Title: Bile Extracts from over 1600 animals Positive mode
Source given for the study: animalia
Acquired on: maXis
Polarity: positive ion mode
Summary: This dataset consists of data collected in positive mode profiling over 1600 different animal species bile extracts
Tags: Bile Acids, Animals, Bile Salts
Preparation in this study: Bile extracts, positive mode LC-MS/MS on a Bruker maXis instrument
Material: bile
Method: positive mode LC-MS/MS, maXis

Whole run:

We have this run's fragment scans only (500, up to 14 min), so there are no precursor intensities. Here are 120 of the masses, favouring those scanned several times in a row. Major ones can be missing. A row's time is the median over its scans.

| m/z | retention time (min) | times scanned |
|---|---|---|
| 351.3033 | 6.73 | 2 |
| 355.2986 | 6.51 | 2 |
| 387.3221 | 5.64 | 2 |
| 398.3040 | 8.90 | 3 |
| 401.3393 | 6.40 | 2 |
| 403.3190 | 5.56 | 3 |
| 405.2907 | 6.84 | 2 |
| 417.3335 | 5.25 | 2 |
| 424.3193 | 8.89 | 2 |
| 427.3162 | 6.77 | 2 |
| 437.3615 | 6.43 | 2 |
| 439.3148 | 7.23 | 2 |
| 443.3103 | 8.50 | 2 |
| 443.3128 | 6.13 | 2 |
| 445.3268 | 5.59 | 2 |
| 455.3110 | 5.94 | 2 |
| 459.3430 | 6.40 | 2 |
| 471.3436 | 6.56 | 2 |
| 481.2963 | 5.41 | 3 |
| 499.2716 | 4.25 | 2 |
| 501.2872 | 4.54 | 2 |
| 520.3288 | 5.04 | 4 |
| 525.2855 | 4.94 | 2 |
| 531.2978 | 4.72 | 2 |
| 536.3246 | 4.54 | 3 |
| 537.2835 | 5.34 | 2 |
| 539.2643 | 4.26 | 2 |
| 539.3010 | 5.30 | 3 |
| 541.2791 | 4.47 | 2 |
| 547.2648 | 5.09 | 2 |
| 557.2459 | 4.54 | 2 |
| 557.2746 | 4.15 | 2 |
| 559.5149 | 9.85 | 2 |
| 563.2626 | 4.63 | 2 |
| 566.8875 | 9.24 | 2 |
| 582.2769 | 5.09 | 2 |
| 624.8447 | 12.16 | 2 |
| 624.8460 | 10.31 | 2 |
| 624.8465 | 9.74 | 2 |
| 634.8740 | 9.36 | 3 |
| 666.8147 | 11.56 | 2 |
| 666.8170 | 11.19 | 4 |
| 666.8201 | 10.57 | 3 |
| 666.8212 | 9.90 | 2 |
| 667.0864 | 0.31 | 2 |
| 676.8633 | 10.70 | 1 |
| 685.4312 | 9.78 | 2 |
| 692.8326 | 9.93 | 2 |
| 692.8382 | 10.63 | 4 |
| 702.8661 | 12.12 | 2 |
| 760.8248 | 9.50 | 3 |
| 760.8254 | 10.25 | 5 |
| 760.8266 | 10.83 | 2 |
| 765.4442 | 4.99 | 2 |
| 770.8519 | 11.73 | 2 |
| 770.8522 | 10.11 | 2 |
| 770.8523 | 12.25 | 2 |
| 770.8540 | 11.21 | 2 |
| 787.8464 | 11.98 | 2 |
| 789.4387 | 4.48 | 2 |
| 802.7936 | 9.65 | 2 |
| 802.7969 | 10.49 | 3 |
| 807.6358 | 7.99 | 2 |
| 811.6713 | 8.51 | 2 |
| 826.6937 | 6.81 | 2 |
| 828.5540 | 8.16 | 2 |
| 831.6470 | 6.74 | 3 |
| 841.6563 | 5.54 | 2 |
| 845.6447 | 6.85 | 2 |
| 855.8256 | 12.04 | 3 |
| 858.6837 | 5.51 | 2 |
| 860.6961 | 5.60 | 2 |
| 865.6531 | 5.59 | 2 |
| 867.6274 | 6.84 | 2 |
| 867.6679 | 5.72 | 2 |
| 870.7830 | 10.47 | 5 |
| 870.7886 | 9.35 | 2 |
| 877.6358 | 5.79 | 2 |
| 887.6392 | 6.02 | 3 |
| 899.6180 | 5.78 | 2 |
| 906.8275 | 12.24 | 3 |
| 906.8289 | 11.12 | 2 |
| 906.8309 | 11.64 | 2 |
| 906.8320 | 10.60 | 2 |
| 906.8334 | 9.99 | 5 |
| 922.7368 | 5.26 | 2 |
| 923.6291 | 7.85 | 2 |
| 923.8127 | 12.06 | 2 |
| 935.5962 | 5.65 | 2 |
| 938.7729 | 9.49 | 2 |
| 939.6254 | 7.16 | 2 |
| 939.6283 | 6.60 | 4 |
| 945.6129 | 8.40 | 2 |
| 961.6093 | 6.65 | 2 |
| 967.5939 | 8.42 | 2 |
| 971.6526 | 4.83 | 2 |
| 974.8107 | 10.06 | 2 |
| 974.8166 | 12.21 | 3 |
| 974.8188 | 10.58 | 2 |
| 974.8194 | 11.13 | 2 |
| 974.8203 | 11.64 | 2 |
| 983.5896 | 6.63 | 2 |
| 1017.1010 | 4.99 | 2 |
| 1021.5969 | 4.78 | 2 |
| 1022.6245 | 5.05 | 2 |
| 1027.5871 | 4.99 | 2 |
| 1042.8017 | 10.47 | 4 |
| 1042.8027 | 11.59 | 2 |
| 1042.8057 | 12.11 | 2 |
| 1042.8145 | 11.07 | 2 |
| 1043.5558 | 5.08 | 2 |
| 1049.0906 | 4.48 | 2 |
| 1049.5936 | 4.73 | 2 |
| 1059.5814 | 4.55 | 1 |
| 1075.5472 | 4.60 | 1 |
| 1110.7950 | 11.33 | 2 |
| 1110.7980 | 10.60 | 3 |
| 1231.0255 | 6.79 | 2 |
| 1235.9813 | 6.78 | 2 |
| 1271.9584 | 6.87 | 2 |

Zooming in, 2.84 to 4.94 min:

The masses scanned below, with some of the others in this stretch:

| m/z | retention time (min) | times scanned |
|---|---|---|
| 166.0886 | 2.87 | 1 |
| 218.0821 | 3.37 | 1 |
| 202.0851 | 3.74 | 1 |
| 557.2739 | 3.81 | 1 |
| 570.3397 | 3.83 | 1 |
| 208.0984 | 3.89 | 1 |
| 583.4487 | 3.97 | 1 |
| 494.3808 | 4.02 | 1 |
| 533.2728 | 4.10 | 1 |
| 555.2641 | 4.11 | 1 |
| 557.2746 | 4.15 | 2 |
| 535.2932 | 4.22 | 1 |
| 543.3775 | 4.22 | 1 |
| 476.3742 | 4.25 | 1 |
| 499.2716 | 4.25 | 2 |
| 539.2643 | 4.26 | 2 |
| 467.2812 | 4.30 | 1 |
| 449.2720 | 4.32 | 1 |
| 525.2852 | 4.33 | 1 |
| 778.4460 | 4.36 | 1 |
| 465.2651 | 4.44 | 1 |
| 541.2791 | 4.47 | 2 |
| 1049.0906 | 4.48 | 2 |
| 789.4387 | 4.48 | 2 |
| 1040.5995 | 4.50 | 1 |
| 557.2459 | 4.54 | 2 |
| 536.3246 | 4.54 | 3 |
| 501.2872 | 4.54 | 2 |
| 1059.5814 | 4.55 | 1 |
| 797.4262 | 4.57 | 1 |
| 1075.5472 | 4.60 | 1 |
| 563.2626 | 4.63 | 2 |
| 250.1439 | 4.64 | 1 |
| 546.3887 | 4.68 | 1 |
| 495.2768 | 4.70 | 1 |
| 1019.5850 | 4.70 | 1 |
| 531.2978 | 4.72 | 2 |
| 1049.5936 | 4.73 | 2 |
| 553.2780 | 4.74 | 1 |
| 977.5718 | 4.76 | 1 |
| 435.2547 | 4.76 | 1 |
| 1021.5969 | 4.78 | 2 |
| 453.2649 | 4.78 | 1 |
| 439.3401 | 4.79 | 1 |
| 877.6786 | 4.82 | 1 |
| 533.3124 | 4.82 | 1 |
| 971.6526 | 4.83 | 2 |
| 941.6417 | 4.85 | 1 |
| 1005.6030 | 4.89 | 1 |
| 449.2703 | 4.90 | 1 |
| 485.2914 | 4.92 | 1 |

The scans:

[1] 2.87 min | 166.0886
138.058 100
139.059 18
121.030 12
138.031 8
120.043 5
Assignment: Tentative formulas, best first: C6H16NO2S+ 0.28. Mass differences fit C2H4 to 138.058, C2H7N to 121.030.

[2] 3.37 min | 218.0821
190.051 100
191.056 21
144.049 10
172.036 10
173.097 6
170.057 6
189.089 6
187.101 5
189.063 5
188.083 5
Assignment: Tentative formulas, best first: C12H12NO3+ 0.53. Top candidate: [M+H]+ of C12H11NO3. Mass differences fit C2H4 to 190.051.

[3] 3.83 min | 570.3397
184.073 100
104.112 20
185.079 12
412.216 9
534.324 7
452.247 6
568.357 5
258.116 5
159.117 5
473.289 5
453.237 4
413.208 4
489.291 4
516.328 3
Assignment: A weak lead: LPC 18:1;O3, C26H52NO10P, [M+H]+. A better scan would help confirm this.
Assigned peaks:
159.117 = C12H15+
184.073 = C5H15NO4P+
453.237 = C24H38O6P+
473.289 = C21H46O9P+ loss of C5H7NO

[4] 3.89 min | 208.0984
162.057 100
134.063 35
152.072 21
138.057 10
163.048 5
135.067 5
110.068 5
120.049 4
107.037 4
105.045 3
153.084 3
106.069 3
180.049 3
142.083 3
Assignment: Tentative formulas, best first: C8H18NO3S+ 0.34. Mass differences fit C2H6O to 162.057.

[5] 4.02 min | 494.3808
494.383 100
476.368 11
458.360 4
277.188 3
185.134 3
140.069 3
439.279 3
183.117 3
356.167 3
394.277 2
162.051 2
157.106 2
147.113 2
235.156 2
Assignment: Mass differences fit H2O to 476.368, 2 H2O to 458.360.

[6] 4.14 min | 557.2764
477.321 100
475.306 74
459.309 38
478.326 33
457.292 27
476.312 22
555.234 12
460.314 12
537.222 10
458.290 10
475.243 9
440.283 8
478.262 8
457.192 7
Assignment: C26H46NaO9S+; most likely C26H46O9S as [M+Na]+. No structure assigned. A better scan would help confirm this.
Assigned peaks:
459.309 = C26H44NaO5+ loss of H2O4S
475.306 = C26H44NaO6+ loss of H2O3S
477.321 = C26H46NaO6+ loss of SO3

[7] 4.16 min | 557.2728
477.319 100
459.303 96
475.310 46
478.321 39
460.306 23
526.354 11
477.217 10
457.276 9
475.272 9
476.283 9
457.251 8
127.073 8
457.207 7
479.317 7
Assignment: C26H46NaO9S+; most likely C26H46O9S as [M+Na]+. No structure assigned. Class: Steroids and steroid derivatives.
Assigned peaks:
127.073 = C5H12NaO2+
459.303 = C26H44NaO5+ loss of H2O4S
477.217 = C22H37O9S+ loss of C4H9Na
477.319 = C26H46NaO6+ loss of SO3

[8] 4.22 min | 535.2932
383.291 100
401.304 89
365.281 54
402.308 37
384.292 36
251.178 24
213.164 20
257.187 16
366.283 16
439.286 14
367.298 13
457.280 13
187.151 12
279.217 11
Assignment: Appears at about the same time as scan 6, and together they fit one molecule, C26H46O9S, as [M+Na]+ there and [M+H]+ here. That would make the ion C26H47O9S+.

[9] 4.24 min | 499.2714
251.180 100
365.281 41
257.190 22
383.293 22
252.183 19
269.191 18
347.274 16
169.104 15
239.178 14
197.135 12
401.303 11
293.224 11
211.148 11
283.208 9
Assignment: Ion formula C26H43O7S+; adduct and structure open. Class: Steroids and steroid derivatives.
Assigned peaks:
169.104 = C10H17S+
197.135 = C12H21S+
211.148 = C16H19+
239.178 = C18H23+
251.180 = C19H23+
257.190 = C18H25O+
347.274 = C23H39S+ loss of C3H4O7
401.303 = C26H41O3+ loss of H2O4S

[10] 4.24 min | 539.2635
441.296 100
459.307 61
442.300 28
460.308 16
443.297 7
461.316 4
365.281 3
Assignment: C26H44NaO8S+; most likely C26H44O8S as [M+Na]+. No structure assigned.
Assigned peaks:
441.296 = C26H42NaO4+ loss of H2O4S
459.307 = C26H44NaO5+ loss of SO3

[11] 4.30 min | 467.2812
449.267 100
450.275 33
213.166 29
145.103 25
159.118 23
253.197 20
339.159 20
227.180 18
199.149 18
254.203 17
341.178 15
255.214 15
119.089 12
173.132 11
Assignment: C26H43O5S+; most likely C26H46O7S as [M+H-2H2O]+. No structure assigned. A better scan would help confirm this.
Assigned peaks:
119.089 = C6H15S+
145.103 = C8H17S+
159.118 = C12H15+
173.132 = C13H17+
199.149 = C15H19+
213.166 = C13H25S+
227.180 = C17H23+
255.214 = C16H31S+
339.159 = C18H27O4S+ loss of C8H16O
341.178 = C18H29O4S+ loss of C8H14O
449.267 = C26H41O4S+ loss of H2O

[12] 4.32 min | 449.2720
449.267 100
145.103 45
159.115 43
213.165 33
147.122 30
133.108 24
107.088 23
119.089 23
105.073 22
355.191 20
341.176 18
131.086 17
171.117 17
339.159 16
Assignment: Low-mass fragments fit 171.117 C13H15+, 131.086 C10H11+.

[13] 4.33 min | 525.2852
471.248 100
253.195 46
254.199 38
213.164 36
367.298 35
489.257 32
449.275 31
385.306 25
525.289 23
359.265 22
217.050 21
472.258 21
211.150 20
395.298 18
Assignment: C26H46NaO7S+; most likely C26H46O7S as [M+Na]+. No structure assigned. A better scan would help confirm this.
Assigned peaks:
213.164 = C16H21+
385.306 = C24H42NaO2+ loss of C2H4O5S
449.275 = C26H41O4S+
525.289 = C26H46NaO7S+ (precursor)

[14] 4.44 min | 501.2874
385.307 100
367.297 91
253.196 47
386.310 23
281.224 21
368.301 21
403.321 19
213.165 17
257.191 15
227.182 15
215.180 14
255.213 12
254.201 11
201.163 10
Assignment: Ion formula C26H45O7S+; adduct and structure open. Much of the strong signal is not assigned to this ion.

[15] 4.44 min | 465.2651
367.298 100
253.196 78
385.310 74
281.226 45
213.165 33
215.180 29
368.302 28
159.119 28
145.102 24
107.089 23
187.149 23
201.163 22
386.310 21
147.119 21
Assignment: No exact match. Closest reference: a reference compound, CC(CCC(CCO)OS(=O)(=O)O)C1CCC2C3C(O)CC4CC(O)CCC4(C)C3CC(O)C12C ([M+H-2H2O]+ 483.2775), shifted by -18.0106 (-H2O). Ion formula C26H41O5S+. The link is tentative.
Assigned peaks:
145.102 = C11H13+
147.119 = C8H19S+
159.119 = C9H19S+
187.149 = C14H19+
201.163 = C15H21+
213.165 = C16H21+
215.180 = C16H23+
253.196 = C19H25+
281.226 = C21H29+ loss of C5H12O5S
367.298 = C26H39O+ loss of H2O4S
385.310 = C26H41O2+ loss of SO3

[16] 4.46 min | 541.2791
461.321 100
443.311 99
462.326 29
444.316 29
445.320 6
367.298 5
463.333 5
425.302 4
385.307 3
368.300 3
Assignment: [M+Na]+ of C26H46O8S; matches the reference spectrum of C(CO)C(CCC(C)C1CCC2C3C(O)CC4CC(O)CCC4(C)C3CC(O)C12C)OS(=O)(=O)O.
Assigned peaks:
425.302 = C23H46NaO3S+ loss of C3O5
443.311 = C26H44NaO4+ loss of H2O4S
461.321 = C26H46NaO5+ loss of SO3

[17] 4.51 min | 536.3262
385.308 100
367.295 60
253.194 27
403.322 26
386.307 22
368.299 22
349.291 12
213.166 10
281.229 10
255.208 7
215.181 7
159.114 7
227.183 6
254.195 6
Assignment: Appears at about the same time as scan 16, and the two masses fit one molecule, C26H46O8S, as [M+Na]+ there and [M+NH4]+ here. The ion is then C26H50NO8S+.

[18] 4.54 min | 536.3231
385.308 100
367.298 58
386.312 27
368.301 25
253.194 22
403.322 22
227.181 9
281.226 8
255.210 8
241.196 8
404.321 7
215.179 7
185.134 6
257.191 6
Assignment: Appears at about the same time as scan 16, and together they fit one molecule, C26H46O8S, as [M+Na]+ there and [M+NH4]+ here. So this ion is probably C26H50NO8S+.

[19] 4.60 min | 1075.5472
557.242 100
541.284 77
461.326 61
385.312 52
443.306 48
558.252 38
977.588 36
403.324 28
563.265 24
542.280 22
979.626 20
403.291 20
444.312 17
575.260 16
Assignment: Ion formula C52H92KO16S2+; adduct and structure open. Another ion of the same compound would help confirm this. Much of the strong signal is not assigned to this ion.

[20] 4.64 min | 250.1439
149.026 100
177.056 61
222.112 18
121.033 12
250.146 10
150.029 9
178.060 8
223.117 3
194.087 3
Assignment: Ion formula probably C14H20NO3+. Much of the strong signal is not assigned to this ion.

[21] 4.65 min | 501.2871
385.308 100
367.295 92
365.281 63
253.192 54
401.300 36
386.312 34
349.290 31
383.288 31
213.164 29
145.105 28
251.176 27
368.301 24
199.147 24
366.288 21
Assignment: Ion formula C26H45O7S+; adduct and structure open. Much of the strong signal is not assigned to this ion.

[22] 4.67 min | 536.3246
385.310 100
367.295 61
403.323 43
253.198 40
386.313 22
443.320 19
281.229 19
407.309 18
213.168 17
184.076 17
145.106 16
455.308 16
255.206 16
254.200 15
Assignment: This mass peaks at the same time as that of scan 16, and together they fit one molecule, C26H46O8S, as [M+Na]+ there and [M+NH4]+ here. Tentatively CC(CCC(CCO)OS(=O)(=O)O)C1CCC2C3C(O)CC4CC(O)CCC4(C)C3CC(O)C12C or a related isomer (C26H46O8S, [M+NH4]+).
Possible structures for C26H46O8S [M+NH4]+ (probability):
CC(CCC(CCO)OS(=O)(=O)O)C1CCC2C3C(O)CC4CC(O)CCC4(C)C3CC(O)C12C: 0.37
not listed: 0.63
Assigned peaks:
145.106 = C8H17S+
184.076 = C12H10NO+
213.168 = C13H25S+
253.198 = C16H29S+
281.229 = C18H33S+
385.310 = C23H45O2S+ loss of C3H5NO6
403.323 = C23H47O3S+ loss of C3H3NO5
443.320 = C25H47O4S+ loss of CH3NO4

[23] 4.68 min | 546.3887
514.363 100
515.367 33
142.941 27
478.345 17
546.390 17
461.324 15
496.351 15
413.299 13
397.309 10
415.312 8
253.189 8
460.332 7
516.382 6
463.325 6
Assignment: Tentative formulas, best first: C31H52N3O5+ 0.17. Mass differences fit CH4O to 514.363.

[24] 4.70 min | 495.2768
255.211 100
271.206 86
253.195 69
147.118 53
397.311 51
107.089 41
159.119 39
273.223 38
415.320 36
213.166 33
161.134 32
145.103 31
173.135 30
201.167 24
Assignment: Ion formula probably C27H43O6S+. Another ion of the same compound would help confirm this.
Assigned peaks:
145.103 = C8H17S+
147.118 = C8H19S+
159.119 = C9H19S+
161.134 = C12H17+
173.135 = C10H21S+
201.167 = C12H25S+
213.166 = C13H25S+
253.195 = C19H25+
255.211 = C19H27+
271.206 = C19H27O+
397.311 = C27H41O2+ loss of H2O4S
415.320 = C27H43O3+ loss of SO3

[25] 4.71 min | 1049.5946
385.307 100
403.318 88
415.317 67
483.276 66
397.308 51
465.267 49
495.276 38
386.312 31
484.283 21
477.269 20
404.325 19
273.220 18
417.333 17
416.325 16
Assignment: Ion formula probably C52H93N2O15S2+. Another ion of the same compound would help confirm this.
Assigned peaks:
273.220 = C19H29O+

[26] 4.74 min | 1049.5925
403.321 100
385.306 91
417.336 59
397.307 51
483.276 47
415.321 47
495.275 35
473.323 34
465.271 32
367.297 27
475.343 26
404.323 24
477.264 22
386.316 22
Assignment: Ion formula probably C52H93N2O15S2+. Another ion of the same compound would help confirm this.
Assigned peaks:
385.306 = C21H41N2O4+

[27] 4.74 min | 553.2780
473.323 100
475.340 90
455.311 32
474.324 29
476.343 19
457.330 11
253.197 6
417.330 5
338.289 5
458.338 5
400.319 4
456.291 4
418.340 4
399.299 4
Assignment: C27H46NaO8S+; most likely C27H46O8S as [M+Na]+. No structure assigned.
Assigned peaks:
417.330 = C25H46NaO3+ loss of C2O5S
455.311 = C27H44NaO4+ loss of H2O4S
457.330 = C27H46NaO4+ loss of O4S
473.323 = C27H46NaO5+ loss of SO3

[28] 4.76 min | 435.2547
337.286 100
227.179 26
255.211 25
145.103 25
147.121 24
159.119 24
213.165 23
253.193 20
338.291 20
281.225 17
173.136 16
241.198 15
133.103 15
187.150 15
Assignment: Tentative formulas, best first: C25H39O4S+ 0.52. Top candidate: [M+H]+ of C25H38O4S. Assuming C25H39O4S+: assigned product ions: 337.286 C25H37+, 281.225 C21H29+, 255.211 C19H27+, 253.193 C19H25+, 241.198 C15H29S+, 227.179 C17H23+, 187.150 C11H23S+, 173.136 C10H21S+, 159.119 C9H19S+, 147.121 C8H19S+, 145.103 C8H17S+, 133.103 C7H17S+.

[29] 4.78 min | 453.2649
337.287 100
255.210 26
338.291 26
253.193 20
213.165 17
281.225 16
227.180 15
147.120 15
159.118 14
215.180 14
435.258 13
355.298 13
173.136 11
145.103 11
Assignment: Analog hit: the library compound | CC(CCCC(C)(O)COS(=O)(=O)O)C1CCC2C3C(O)CC4CC(O)CCC4(C)C3CC(O)C12C | [M+H-2H2O]+ | delta -44.0262 | -C2H4O. Ion formula C25H41O5S+. The scaffold is a hypothesis.
Assigned peaks:
145.103 = C8H17S+
147.120 = C8H19S+
159.118 = C9H19S+
173.136 = C10H21S+
215.180 = C16H23+
227.180 = C17H23+
253.193 = C19H25+
255.210 = C19H27+ loss of C6H14O5S
281.225 = C21H29+
355.298 = C25H39O+ loss of H2O4S
435.258 = C25H39O4S+ loss of H2O

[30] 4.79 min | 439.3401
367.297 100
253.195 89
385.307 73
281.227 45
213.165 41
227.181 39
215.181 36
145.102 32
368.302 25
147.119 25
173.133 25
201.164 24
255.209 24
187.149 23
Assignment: Ion formula C26H47O5+; adduct and structure open.
Assigned peaks:
145.102 = C11H13+
173.133 = C13H17+
187.149 = C14H19+
201.164 = C15H21+
213.165 = C16H21+
215.181 = C16H23+
227.181 = C17H23+
367.297 = C26H39O+
385.307 = C26H41O2+ loss of 3 H2O

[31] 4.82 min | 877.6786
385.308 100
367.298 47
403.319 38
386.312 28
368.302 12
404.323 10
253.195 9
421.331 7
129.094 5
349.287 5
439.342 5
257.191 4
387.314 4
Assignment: Ion formula C52H93O10+; adduct and structure open.
Possible structures for C26H46O5 [2M+H]+ (probability):
CC(O)C(O)CCC(C)C1CCC2C3C(O)CC4CC(O)CCC4(C)C3CC(O)C12C: 0.21
CC(CCC(O)CCO)C1CCC2C3C(O)CC4CC(O)CCC4(C)C3CC(O)C12C: 0.11
not listed: 0.68
Assigned peaks:
253.195 = C19H25+
257.191 = C18H25O+
349.287 = C26H37+
367.298 = C26H39O+
385.308 = C26H41O2+
403.319 = C26H43O3+
421.331 = C26H45O4+
439.342 = C26H47O5+

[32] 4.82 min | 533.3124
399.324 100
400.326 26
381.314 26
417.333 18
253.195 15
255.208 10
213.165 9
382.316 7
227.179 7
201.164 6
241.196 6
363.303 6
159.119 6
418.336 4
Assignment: Ion formula C27H49O8S+; adduct and structure open. Much of the strong signal is not assigned to this ion.

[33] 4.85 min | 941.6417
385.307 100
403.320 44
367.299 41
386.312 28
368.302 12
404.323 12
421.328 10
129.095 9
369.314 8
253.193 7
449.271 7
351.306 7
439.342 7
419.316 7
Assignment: Ion formula probably C54H89N2O11+. Another ion of the same compound would help confirm this.
Assigned peaks:
253.193 = C19H25+
351.306 = C26H39+
367.299 = C26H39O+
403.320 = C26H43O3+
419.316 = C26H43O4+
439.342 = C26H47O5+

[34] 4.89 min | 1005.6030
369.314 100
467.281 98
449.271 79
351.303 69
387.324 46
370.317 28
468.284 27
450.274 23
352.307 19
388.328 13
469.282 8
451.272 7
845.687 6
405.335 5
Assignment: C52H93O14S2+; most likely C26H46O7S as [2M+H]+. No structure assigned. Another ion of the same compound would help confirm this.
Assigned peaks:
351.303 = C26H39+
369.314 = C26H41O+
387.324 = C26H43O2+
405.335 = C26H45O3+

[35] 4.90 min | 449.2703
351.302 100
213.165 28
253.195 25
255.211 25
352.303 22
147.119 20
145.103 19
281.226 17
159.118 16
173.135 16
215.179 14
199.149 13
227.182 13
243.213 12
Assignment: Ion formula probably C26H41O4S+.
Assigned peaks:
145.103 = C8H17S+
147.119 = C8H19S+
159.118 = C12H15+
173.135 = C10H21S+
199.149 = C15H19+
215.179 = C16H23+
227.182 = C14H27S+
243.213 = C15H31S+
253.195 = C19H25+ loss of C7H16O4S
255.211 = C19H27+ loss of C7H14O4S
281.226 = C21H29+ loss of C5H12O4S
351.302 = C26H39+ loss of H2O4S

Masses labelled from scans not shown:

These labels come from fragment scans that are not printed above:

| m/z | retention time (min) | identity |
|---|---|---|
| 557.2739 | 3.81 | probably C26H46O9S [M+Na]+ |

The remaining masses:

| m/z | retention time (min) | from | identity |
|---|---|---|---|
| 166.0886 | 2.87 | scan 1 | unknown |
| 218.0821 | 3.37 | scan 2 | unknown |
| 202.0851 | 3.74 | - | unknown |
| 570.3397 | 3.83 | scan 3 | tentatively LPC 18:1;O3, C26H52NO10P [M+H]+ |
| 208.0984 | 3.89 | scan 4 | unknown |
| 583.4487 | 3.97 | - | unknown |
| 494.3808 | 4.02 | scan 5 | unknown |
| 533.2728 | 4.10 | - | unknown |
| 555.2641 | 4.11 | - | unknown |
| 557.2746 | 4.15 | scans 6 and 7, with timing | probably [M+Na]+ of the molecule that gives 535.2932 (C26H46O9S) |
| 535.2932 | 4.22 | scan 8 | probably C26H46O9S [M+H]+ |
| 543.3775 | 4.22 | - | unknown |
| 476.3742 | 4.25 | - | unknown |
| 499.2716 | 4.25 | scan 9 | C26H43O7S+ |
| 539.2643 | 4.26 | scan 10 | probably C26H44O8S [M+Na]+ |
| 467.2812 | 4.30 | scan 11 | probably C26H46O7S [M+H-2H2O]+ |
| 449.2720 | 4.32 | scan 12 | unknown |
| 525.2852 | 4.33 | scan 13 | probably C26H46O7S [M+Na]+ |
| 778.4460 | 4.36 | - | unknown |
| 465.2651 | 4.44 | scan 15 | C26H41O5S+ |
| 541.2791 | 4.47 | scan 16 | putatively CC(CCC(CCO)OS(=O)(=O)O)C1CCC2C3C(O)CC4CC(O)CCC4(C)C3CC(O)C12C, C26H46O8S [M+Na]+ |
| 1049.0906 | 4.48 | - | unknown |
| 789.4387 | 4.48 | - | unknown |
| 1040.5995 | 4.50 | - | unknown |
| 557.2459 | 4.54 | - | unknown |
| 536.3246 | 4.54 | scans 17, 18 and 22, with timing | probably [M+NH4]+ of the molecule that gives 541.2791 (C26H46O8S) |
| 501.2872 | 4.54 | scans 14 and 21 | probably C26H45O7S+ (the spectrum may be mixed) |
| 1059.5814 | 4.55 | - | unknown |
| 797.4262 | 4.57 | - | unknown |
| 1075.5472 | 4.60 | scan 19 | probably C52H92KO16S2+ (the spectrum may be mixed) |
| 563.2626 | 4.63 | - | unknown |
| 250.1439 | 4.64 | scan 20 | tentatively C14H20NO3+ (the spectrum may be mixed) |
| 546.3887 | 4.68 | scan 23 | unknown |
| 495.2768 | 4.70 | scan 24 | tentatively C27H43O6S+ |
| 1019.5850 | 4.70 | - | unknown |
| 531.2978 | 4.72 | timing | probably [M+H]+ of the molecule that gives 553.2780 (C27H46O8S) |
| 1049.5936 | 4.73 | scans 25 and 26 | tentatively C52H93N2O15S2+ |
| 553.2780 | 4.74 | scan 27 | probably C27H46O8S [M+Na]+ |
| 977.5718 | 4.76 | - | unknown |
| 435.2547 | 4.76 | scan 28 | unknown |
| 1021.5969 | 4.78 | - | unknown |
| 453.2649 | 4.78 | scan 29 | C25H41O5S+ |
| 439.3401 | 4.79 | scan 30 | C26H47O5+ |
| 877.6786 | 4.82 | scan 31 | C52H93O10+ |
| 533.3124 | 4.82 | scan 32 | probably C27H49O8S+ (the spectrum may be mixed) |
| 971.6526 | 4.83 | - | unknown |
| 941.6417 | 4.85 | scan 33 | tentatively C54H89N2O11+ |
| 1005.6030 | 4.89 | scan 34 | probably C26H46O7S [2M+H]+ |
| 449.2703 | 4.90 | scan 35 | tentatively C26H41O4S+ |
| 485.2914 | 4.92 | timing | probably [M+H-H2O]+ of the molecule that gives 1005.6030 (C26H46O7S) |

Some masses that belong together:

- At 4.22 min, 2 masses probably come from one molecule, C26H46O9S: 535.2932 [M+H]+ and 557.2746 [M+Na]+.
- At 4.47 min, 2 masses probably come from one molecule, putatively CC(CCC(CCO)OS(=O)(=O)O)C1CCC2C3C(O)CC4CC(O)CCC4(C)C3CC(O)C12C (C26H46O8S): 541.2791 [M+Na]+ and 536.3246 [M+NH4]+.
- At 4.74 min, 2 masses probably come from one molecule, C27H46O8S: 553.2780 [M+Na]+ and 531.2978 [M+H]+.
- At 4.89 min, 2 masses probably come from one molecule, C26H46O7S: 1005.6030 [2M+H]+ and 485.2914 [M+H-H2O]+.